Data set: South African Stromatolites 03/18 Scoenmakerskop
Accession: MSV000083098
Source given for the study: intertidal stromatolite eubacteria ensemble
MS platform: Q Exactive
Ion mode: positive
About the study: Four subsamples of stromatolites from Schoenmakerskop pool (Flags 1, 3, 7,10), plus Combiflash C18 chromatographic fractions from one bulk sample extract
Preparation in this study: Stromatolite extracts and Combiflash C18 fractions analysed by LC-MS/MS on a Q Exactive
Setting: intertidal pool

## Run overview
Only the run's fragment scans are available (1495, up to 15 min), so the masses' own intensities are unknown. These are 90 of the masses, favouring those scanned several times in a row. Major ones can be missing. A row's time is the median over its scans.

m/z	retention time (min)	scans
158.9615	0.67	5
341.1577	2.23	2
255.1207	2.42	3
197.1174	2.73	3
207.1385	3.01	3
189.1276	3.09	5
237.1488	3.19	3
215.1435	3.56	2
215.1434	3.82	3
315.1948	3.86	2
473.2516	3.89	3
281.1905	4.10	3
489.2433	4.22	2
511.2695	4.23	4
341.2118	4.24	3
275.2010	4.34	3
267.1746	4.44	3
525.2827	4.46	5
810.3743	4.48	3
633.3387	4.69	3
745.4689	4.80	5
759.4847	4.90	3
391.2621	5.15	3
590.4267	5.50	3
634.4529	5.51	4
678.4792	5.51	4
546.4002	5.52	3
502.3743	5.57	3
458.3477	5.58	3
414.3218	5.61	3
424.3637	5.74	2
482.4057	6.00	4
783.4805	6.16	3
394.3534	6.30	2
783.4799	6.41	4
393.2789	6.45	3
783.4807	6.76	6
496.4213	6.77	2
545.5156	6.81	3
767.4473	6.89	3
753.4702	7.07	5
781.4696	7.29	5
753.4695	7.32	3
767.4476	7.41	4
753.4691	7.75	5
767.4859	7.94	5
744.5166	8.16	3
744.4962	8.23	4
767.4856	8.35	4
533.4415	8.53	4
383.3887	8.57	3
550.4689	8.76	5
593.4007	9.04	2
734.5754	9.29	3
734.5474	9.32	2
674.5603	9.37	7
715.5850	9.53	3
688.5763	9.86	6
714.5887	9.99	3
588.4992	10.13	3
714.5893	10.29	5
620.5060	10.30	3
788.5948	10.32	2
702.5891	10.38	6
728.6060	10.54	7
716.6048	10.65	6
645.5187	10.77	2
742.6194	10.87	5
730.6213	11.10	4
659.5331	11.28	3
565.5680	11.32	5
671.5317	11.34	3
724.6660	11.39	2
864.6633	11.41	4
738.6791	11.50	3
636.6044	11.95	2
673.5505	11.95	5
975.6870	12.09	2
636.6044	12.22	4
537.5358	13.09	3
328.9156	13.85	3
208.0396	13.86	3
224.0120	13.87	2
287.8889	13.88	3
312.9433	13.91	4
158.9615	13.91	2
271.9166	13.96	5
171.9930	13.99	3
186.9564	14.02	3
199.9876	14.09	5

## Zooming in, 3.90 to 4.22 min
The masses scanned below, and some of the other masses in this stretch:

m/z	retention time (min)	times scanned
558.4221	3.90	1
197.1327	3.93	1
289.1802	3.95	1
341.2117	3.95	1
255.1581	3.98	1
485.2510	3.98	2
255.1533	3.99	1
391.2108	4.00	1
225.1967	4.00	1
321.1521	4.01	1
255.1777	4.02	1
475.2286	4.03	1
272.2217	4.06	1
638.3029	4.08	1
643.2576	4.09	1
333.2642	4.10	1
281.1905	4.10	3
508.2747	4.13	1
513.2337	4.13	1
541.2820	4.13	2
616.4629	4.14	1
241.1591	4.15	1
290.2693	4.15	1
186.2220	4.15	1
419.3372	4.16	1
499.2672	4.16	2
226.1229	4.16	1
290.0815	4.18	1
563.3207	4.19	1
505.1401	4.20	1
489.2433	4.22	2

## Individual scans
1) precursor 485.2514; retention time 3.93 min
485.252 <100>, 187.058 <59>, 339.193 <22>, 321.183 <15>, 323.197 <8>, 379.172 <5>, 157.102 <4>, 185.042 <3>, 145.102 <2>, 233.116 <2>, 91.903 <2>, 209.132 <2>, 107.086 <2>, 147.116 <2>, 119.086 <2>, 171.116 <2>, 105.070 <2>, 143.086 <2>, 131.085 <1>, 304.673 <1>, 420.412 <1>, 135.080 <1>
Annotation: Likely formula C26H38O7 ([M+Na]+, ion C26H38NaO7+). Estimated probability 0.98.
Peaks:
485.252: C26H38NaO7+ precursor
379.172: C18H28NaO7+ loss of C8H10
339.193: C20H28NaO3+ loss of C6H10O4
321.183: C20H26NaO2+ loss of C6H12O5
187.058: C6H12NaO5+
185.042: C6H10NaO5+
157.102: C12H13+
145.102: C11H13+

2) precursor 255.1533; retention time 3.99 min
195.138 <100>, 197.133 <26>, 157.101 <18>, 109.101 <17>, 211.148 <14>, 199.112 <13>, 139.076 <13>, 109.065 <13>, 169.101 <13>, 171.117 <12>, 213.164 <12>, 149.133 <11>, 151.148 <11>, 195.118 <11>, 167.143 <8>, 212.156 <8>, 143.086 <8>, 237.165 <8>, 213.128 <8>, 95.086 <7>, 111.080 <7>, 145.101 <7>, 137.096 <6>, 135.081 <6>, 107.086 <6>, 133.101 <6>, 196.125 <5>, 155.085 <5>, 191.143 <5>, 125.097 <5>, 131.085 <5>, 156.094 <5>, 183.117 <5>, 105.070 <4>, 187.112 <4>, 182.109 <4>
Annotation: By mass alone: 167.143 C11H19O+, 151.148 C11H19+, 149.133 C11H17+, 137.096 C9H13O+, 135.081 C9H11O+, 133.101 C10H13+, 111.080 C7H11O+, 109.101 C8H13+, 109.065 C7H9O+, 107.086 C8H11+, 95.086 C7H11+. Formula: undetermined. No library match.

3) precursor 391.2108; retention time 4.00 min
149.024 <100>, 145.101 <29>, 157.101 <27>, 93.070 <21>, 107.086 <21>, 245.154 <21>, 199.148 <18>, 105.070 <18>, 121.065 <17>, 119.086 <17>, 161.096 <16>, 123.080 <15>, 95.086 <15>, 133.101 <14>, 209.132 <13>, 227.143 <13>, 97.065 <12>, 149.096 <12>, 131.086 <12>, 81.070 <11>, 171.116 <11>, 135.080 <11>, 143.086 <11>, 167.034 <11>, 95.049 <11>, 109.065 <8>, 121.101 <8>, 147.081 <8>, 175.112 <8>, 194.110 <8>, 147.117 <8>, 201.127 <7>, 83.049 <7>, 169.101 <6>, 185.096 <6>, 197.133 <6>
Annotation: Neutral losses: C6H10O4 to 245.154. By mass alone: 171.116 C13H15+, 169.101 C13H13+, 157.101 C12H13+, 149.096 C10H13O+, 147.117 C11H15+, 145.101 C11H13+, 143.086 C11H11+, 135.080 C9H11O+, 133.101 C10H13+, 131.086 C10H11+, 123.080 C8H11O+, 121.101 C9H13+, 121.065 C8H9O+, 119.086 C9H11+, 109.065 C7H9O+, 107.086 C8H11+, 105.070 C8H9+, 97.065 C6H9O+, 95.086 C7H11+, 95.049 C6H7O+, 93.070 C7H9+, 83.049 C5H7O+, 81.070 C6H9+. Ranked ion formulas (unconfirmed): C22H31O6+ 0.48. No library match.

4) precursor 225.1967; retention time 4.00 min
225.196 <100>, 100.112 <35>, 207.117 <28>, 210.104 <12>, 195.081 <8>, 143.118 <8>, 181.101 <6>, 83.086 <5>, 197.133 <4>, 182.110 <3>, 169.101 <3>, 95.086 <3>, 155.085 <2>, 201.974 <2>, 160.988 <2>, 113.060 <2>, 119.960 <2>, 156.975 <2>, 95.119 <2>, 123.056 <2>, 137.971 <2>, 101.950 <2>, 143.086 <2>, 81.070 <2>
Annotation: [M+H]+ of C13H24N2O, probably Dicyclohexylurea, O=C(NC1CCCCC1)NC1CCCCC1.

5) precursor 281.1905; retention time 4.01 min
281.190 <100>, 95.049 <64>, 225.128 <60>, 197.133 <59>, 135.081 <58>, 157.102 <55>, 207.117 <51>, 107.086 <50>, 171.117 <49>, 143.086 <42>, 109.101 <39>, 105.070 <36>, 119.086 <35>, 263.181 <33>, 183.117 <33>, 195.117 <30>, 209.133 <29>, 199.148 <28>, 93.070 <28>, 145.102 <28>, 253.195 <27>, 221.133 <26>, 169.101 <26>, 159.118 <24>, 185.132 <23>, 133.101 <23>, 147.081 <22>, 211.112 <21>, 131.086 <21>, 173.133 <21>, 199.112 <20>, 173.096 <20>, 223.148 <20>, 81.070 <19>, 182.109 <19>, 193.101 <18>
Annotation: Ion formula C20H25O+; adduct and structure open. Estimated probability 1.00.
Peaks:
281.190: C20H25O+ precursor
263.181: C20H23+ loss of H2O
253.195: C19H25+ loss of CO
225.128: C16H17O+ loss of C4H8
223.148: C17H19+ loss of C3H6O
221.133: C17H17+ loss of C3H8O
211.112: C15H15O+ loss of C5H10
209.133: C16H17+ loss of C4H8O
207.117: C16H15+ loss of C4H10O
199.148: C15H19+ loss of C5H6O
199.112: C14H15O+ loss of C6H10
197.133: C15H17+ loss of C5H8O
195.117: C15H15+ loss of C5H10O
193.101: C15H13+ loss of C5H12O
185.132: C14H17+ loss of C6H8O
183.117: C14H15+ loss of C6H10O
182.109: C14H14+•
173.133: C13H17+ loss of C7H8O
173.096: C12H13O+ loss of C8H12
171.117: C13H15+ loss of C7H10O
169.101: C13H13+ loss of C7H12O
159.118: C12H15+ loss of C8H10O
157.102: C12H13+ loss of C8H12O
147.081: C10H11O+ loss of C10H14
145.102: C11H13+ loss of C9H12O
143.086: C11H11+ loss of C9H14O
135.081: C9H11O+ loss of C11H14
133.101: C10H13+ loss of C10H12O
131.086: C10H11+ loss of C10H14O
119.086: C9H11+ loss of C11H14O
109.101: C8H13+ loss of C12H12O
107.086: C8H11+ loss of C12H14O
105.070: C8H9+ loss of C12H16O
95.049: C6H7O+ loss of C14H18
93.070: C7H9+ loss of C13H16O
81.070: C6H9+

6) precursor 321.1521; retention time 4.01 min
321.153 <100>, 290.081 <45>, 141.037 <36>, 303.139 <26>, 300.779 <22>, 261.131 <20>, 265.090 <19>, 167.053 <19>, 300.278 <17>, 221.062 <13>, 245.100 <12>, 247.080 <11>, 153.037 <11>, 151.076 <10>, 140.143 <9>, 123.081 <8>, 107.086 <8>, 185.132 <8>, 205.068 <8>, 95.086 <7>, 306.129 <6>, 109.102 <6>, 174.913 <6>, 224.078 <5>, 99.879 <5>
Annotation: Neutral losses: C4H8 to 265.090, C2H4O2 to 261.131. By mass alone: 151.076 C9H11O2+, 140.143 C9H18N+, 123.081 C8H11O+, 109.102 C8H13+, 107.086 C8H11+, 95.086 C7H11+. Formula: undetermined. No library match.

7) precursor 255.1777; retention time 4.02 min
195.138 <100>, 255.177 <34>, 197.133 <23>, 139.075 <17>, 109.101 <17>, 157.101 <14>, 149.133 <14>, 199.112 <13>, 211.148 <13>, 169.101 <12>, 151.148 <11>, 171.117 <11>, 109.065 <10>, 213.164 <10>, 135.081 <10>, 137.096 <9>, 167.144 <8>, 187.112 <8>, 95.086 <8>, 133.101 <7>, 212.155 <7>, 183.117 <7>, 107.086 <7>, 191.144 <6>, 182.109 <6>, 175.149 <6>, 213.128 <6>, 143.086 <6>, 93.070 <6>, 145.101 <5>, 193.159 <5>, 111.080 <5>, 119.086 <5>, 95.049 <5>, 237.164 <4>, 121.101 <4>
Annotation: By mass alone: 167.144 C11H19O+, 151.148 C11H19+, 149.133 C11H17+, 137.096 C9H13O+, 111.080 C7H11O+, 109.101 C8H13+, 109.065 C7H9O+, 107.086 C8H11+, 95.086 C7H11+, 93.070 C7H9+. Formula: undetermined. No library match.

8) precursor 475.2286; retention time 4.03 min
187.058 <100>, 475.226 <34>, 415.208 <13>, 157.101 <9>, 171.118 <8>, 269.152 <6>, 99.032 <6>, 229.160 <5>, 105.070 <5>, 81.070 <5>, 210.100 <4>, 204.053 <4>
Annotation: Neutral losses: C2H4O2 to 415.208. By mass alone: 171.118 C13H15+, 157.101 C12H13+, 105.070 C8H9+. Formula: undetermined. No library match.

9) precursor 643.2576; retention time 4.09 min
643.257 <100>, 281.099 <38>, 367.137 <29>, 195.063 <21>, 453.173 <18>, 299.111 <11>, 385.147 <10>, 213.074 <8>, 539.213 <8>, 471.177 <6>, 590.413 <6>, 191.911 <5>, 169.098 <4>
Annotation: Tentatively CC(O)CC(=O)OC(C)CC(=O)OC(C)CC(=O)OC(C)CC(=O)OC(C)CC(=O)OC(C)CC(=O)OC(C)CC(=O)O (C28H44O15, [M+Na]+). Estimated probability 0.66.
Structure candidates for C28H44O15 [M+Na]+, most likely first:
CC(O)CC(=O)OC(C)CC(=O)OC(C)CC(=O)OC(C)CC(=O)OC(C)CC(=O)OC(C)CC(=O)OC(C)CC(=O)O (0.66)
other (0.34)
Peaks:
643.257: C28H44NaO15+ precursor
539.213: C26H35O12+
453.173: C20H30NaO10+ loss of C8H14O5
385.147: C16H26NaO9+
367.137: C16H24NaO8+
299.111: C12H20NaO7+
281.099: C12H18NaO6+
213.074: C8H14NaO5+
195.063: C8H12NaO4+

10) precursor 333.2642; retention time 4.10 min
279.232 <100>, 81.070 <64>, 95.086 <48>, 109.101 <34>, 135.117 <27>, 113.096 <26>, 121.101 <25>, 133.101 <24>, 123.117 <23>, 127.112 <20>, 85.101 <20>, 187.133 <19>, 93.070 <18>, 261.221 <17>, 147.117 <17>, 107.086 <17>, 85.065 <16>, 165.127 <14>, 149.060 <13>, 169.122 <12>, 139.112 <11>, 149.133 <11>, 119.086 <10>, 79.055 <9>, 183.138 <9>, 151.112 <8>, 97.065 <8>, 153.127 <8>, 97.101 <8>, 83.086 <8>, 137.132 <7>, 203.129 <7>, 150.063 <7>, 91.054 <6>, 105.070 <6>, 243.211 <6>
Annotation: Likely formula C18H36O5 ([M+H]+, ion C18H37O5+). Estimated probability 1.00.
Structure candidates for C18H36O5 [M+H]+, most likely first:
9,11,12-trihydroxyoctadecanoic acid, CCCCCCC(O)C(O)CC(O)CCCCCCCC(=O)O (0.09)
10,11,12-trihydroxyoctadecanoic acid, CCCCCCC(O)C(O)C(O)CCCCCCCCC(=O)O (0.06)
9,10,12-trihydroxyoctadecanoic acid, CCCCCCC(O)CC(O)C(O)CCCCCCCC(=O)O (0.05)
other (0.80)
Peaks:
279.232: C18H31O2+ loss of 3 H2O
261.221: C18H29O+
243.211: C18H27+
203.129: C10H19O4+ loss of C8H18O
187.133: C10H19O3+ loss of C8H18O2
183.138: C11H19O2+
169.122: C10H17O2+
165.127: C11H17O+
153.127: C10H17O+
151.112: C10H15O+
149.133: C11H17+
147.117: C11H15+
139.112: C9H15O+
137.132: C10H17+
135.117: C10H15+
133.101: C10H13+
127.112: C8H15O+
123.117: C9H15+
121.101: C9H13+
119.086: C9H11+
113.096: C7H13O+
109.101: C8H13+
107.086: C8H11+
105.070: C8H9+
97.101: C7H13+
97.065: C6H9O+
95.086: C7H11+
93.070: C7H9+
91.054: C7H7+
85.101: C6H13+
85.065: C5H9O+
83.086: C6H11+
81.070: C6H9+
79.055: C6H7+

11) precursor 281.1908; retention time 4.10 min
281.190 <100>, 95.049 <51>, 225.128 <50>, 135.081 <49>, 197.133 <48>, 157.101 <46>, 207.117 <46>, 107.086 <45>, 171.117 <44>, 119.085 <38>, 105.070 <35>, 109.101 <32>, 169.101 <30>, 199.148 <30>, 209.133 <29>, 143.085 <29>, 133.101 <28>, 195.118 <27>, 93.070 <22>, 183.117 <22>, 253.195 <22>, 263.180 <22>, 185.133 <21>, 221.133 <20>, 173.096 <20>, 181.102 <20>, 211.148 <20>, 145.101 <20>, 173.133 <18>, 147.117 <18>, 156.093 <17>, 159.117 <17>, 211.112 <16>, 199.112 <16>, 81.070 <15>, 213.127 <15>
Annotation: Ion formula C20H25O+; adduct and structure open. Estimated probability 1.00.
Peaks:
281.190: C20H25O+ precursor
263.180: C20H23+ loss of H2O
253.195: C19H25+ loss of CO
225.128: C16H17O+ loss of C4H8
221.133: C17H17+ loss of C3H8O
213.127: C15H17O+ loss of C5H8
211.148: C16H19+ loss of C4H6O
211.112: C15H15O+ loss of C5H10
209.133: C16H17+ loss of C4H8O
207.117: C16H15+ loss of C4H10O
199.148: C15H19+ loss of C5H6O
199.112: C14H15O+ loss of C6H10
197.133: C15H17+ loss of C5H8O
195.118: C15H15+ loss of C5H10O
185.133: C14H17+ loss of C6H8O
183.117: C14H15+ loss of C6H10O
181.102: C14H13+ loss of C6H12O
173.133: C13H17+ loss of C7H8O
173.096: C12H13O+ loss of C8H12
171.117: C13H15+ loss of C7H10O
169.101: C13H13+ loss of C7H12O
159.117: C12H15+ loss of C8H10O
157.101: C12H13+ loss of C8H12O
156.093: C12H12+•
147.117: C11H15+ loss of C9H10O
145.101: C11H13+ loss of C9H12O
143.085: C11H11+ loss of C9H14O
135.081: C9H11O+ loss of C11H14
133.101: C10H13+ loss of C10H12O
119.085: C9H11+ loss of C11H14O
109.101: C8H13+ loss of C12H12O
107.086: C8H11+ loss of C12H14O
105.070: C8H9+ loss of C12H16O
95.049: C6H7O+ loss of C14H18
93.070: C7H9+ loss of C13H16O
81.070: C6H9+

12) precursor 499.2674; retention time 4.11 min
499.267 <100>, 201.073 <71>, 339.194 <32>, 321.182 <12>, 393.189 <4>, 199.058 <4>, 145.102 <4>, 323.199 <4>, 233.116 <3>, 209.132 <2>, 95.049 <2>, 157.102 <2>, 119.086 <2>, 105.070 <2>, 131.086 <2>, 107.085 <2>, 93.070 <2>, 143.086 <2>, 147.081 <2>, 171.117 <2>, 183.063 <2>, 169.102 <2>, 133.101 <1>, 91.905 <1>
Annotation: Likely formula C27H40O7 ([M+Na]+, ion C27H40NaO7+). Estimated probability 0.97.
Peaks:
499.267: C27H40NaO7+ precursor
393.189: C19H30NaO7+ loss of C8H10
339.194: C20H28NaO3+ loss of C7H12O4
323.199: C20H28NaO2+ loss of C7H12O5
321.182: C20H26NaO2+ loss of C7H14O5
233.116: C12H18NaO3+
201.073: C7H14NaO5+
199.058: C7H12NaO5+
145.102: C11H13+

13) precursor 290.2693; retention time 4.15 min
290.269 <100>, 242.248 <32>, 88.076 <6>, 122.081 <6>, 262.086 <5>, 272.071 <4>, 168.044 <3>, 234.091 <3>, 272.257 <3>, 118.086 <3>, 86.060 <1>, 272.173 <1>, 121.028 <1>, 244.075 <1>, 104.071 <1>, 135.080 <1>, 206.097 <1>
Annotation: Likely formula C16H35NO3 ([M+H]+, ion C16H36NO3+). Estimated probability 0.77.
Peaks:
290.269: C16H36NO3+ precursor
242.248: C15H32NO+ loss of CH4O2
122.081: C4H12NO3+ loss of C12H24
118.086: C5H12NO2+ loss of C11H24O
88.076: C4H10NO+

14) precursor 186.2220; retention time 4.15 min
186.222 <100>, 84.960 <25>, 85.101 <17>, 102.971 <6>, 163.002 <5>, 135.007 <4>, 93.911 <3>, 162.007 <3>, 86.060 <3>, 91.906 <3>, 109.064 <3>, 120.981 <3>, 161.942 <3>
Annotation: Ion formula C12H28N+; adduct and structure open.

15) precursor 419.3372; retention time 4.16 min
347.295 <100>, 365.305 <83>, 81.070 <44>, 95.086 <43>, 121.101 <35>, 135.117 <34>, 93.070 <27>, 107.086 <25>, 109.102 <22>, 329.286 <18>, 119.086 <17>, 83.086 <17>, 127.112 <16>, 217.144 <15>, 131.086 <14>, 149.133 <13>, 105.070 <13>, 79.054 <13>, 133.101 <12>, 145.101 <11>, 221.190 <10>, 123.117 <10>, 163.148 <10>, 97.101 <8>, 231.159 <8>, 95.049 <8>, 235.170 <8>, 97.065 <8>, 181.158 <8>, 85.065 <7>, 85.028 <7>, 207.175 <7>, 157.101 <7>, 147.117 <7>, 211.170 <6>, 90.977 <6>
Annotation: Neutral losses: 3 H2O to 365.305. Ranked ion formulas (unconfirmed): C23H47O6+ 0.85. Top candidate: [M+H]+ of C23H46O6. Assuming C23H47O6+: peaks explained: 365.305 C23H41O3+, 347.295 C23H39O2+, 231.159 C12H23O4+, 221.190 C15H25O+, 217.144 C11H21O4+, 211.170 C13H23O2+, 207.175 C14H23O+, 181.158 C12H21O+, 163.148 C12H19+, 157.101 C12H13+, 149.133 C11H17+, 147.117 C11H15+, 145.101 C11H13+, 135.117 C10H15+, 133.101 C10H13+, 131.086 C10H11+, 127.112 C8H15O+, 123.117 C9H15+, 121.101 C9H13+, 119.086 C9H11+, 109.102 C8H13+, 107.086 C8H11+, 105.070 C8H9+, 97.101 C7H13+, 97.065 C6H9O+, 95.086 C7H11+, 95.049 C6H7O+, 93.070 C7H9+, 85.065 C5H9O+, 85.028 C4H5O2+, 83.086 C6H11+, 81.070 C6H9+, 79.054 C6H7+. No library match.

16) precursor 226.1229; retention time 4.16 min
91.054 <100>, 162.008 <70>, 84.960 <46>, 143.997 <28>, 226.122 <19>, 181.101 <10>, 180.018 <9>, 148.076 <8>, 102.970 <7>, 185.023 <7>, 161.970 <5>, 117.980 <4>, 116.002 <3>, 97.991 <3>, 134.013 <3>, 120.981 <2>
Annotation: Best ion formula, uncertain: C15H16NO+. Some main peaks are unassigned, so the spectrum may be mixed.

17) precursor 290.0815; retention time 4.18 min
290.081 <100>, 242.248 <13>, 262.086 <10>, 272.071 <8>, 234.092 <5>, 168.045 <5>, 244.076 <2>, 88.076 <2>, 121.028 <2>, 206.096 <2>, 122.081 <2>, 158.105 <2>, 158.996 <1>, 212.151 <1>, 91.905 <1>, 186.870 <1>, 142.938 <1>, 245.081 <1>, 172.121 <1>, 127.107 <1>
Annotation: Likely formula C18H11NO3 ([M+H]+, ion C18H12NO3+). Estimated probability 0.93.
Peaks:
290.081: C18H12NO3+ precursor
272.071: C18H10NO2+ loss of H2O
262.086: C17H12NO2+ loss of CO
244.076: C17H10NO+ loss of CH2O2
234.092: C16H12NO+ loss of C2O2
206.096: C15H12N+ loss of C3O3
168.045: C11H6NO+ loss of C7H6O2
121.028: C7H5O2+ loss of C11H7NO

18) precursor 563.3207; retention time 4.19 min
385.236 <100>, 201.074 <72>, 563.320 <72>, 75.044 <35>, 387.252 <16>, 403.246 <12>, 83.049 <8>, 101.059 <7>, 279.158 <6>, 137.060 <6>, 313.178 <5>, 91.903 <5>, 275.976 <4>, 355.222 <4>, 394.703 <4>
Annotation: By mass alone: 83.049 C5H7O+, 75.044 C3H7O2+. Ranked ion formulas (unconfirmed): C29H48NaO9+ 0.10. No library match.

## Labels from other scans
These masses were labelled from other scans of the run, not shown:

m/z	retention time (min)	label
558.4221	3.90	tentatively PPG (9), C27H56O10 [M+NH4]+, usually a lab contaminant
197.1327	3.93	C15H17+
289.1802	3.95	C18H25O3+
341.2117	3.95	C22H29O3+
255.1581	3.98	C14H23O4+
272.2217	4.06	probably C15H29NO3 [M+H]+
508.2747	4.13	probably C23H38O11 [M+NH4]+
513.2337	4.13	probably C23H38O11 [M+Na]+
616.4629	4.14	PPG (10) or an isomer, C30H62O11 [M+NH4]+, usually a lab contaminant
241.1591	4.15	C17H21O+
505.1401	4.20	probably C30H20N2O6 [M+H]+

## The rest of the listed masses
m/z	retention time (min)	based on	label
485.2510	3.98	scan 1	probably C26H38O7 [M+Na]+
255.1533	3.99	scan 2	unlabelled
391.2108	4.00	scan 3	unlabelled
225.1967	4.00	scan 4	likely Dicyclohexylurea, C13H24N2O [M+H]+, usually a lab contaminant
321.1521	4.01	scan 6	unlabelled
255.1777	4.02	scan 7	unlabelled
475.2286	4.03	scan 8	unlabelled
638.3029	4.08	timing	probably [M+NH4]+ of the molecule that gives 643.2576 (C28H44O15), usually a lab contaminant
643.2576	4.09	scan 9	tentatively CC(O)CC(=O)OC(C)CC(=O)OC(C)CC(=O)OC(C)CC(=O)OC(C)CC(=O)OC(C)CC(=O)OC(C)CC(=O)O, C28H44O15 [M+Na]+, usually a lab contaminant
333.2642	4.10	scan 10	probably C18H36O5 [M+H]+
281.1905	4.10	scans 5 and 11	C20H25O+
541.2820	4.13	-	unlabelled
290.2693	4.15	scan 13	probably C16H35NO3 [M+H]+
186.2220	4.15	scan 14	probably C12H28N+
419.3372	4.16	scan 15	unlabelled
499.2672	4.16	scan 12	probably C27H40O7 [M+Na]+
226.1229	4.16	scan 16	tentatively C15H16NO+ (the spectrum may be mixed)
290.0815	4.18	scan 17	probably C18H11NO3 [M+H]+
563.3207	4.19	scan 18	unlabelled
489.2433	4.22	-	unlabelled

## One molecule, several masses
- At 4.09 min, 2 masses probably come from one molecule, tentatively CC(O)CC(=O)OC(C)CC(=O)OC(C)CC(=O)OC(C)CC(=O)OC(C)CC(=O)OC(C)CC(=O)OC(C)CC(=O)O (C28H44O15), usually a lab contaminant: 643.2576 [M+Na]+ and 638.3029 [M+NH4]+.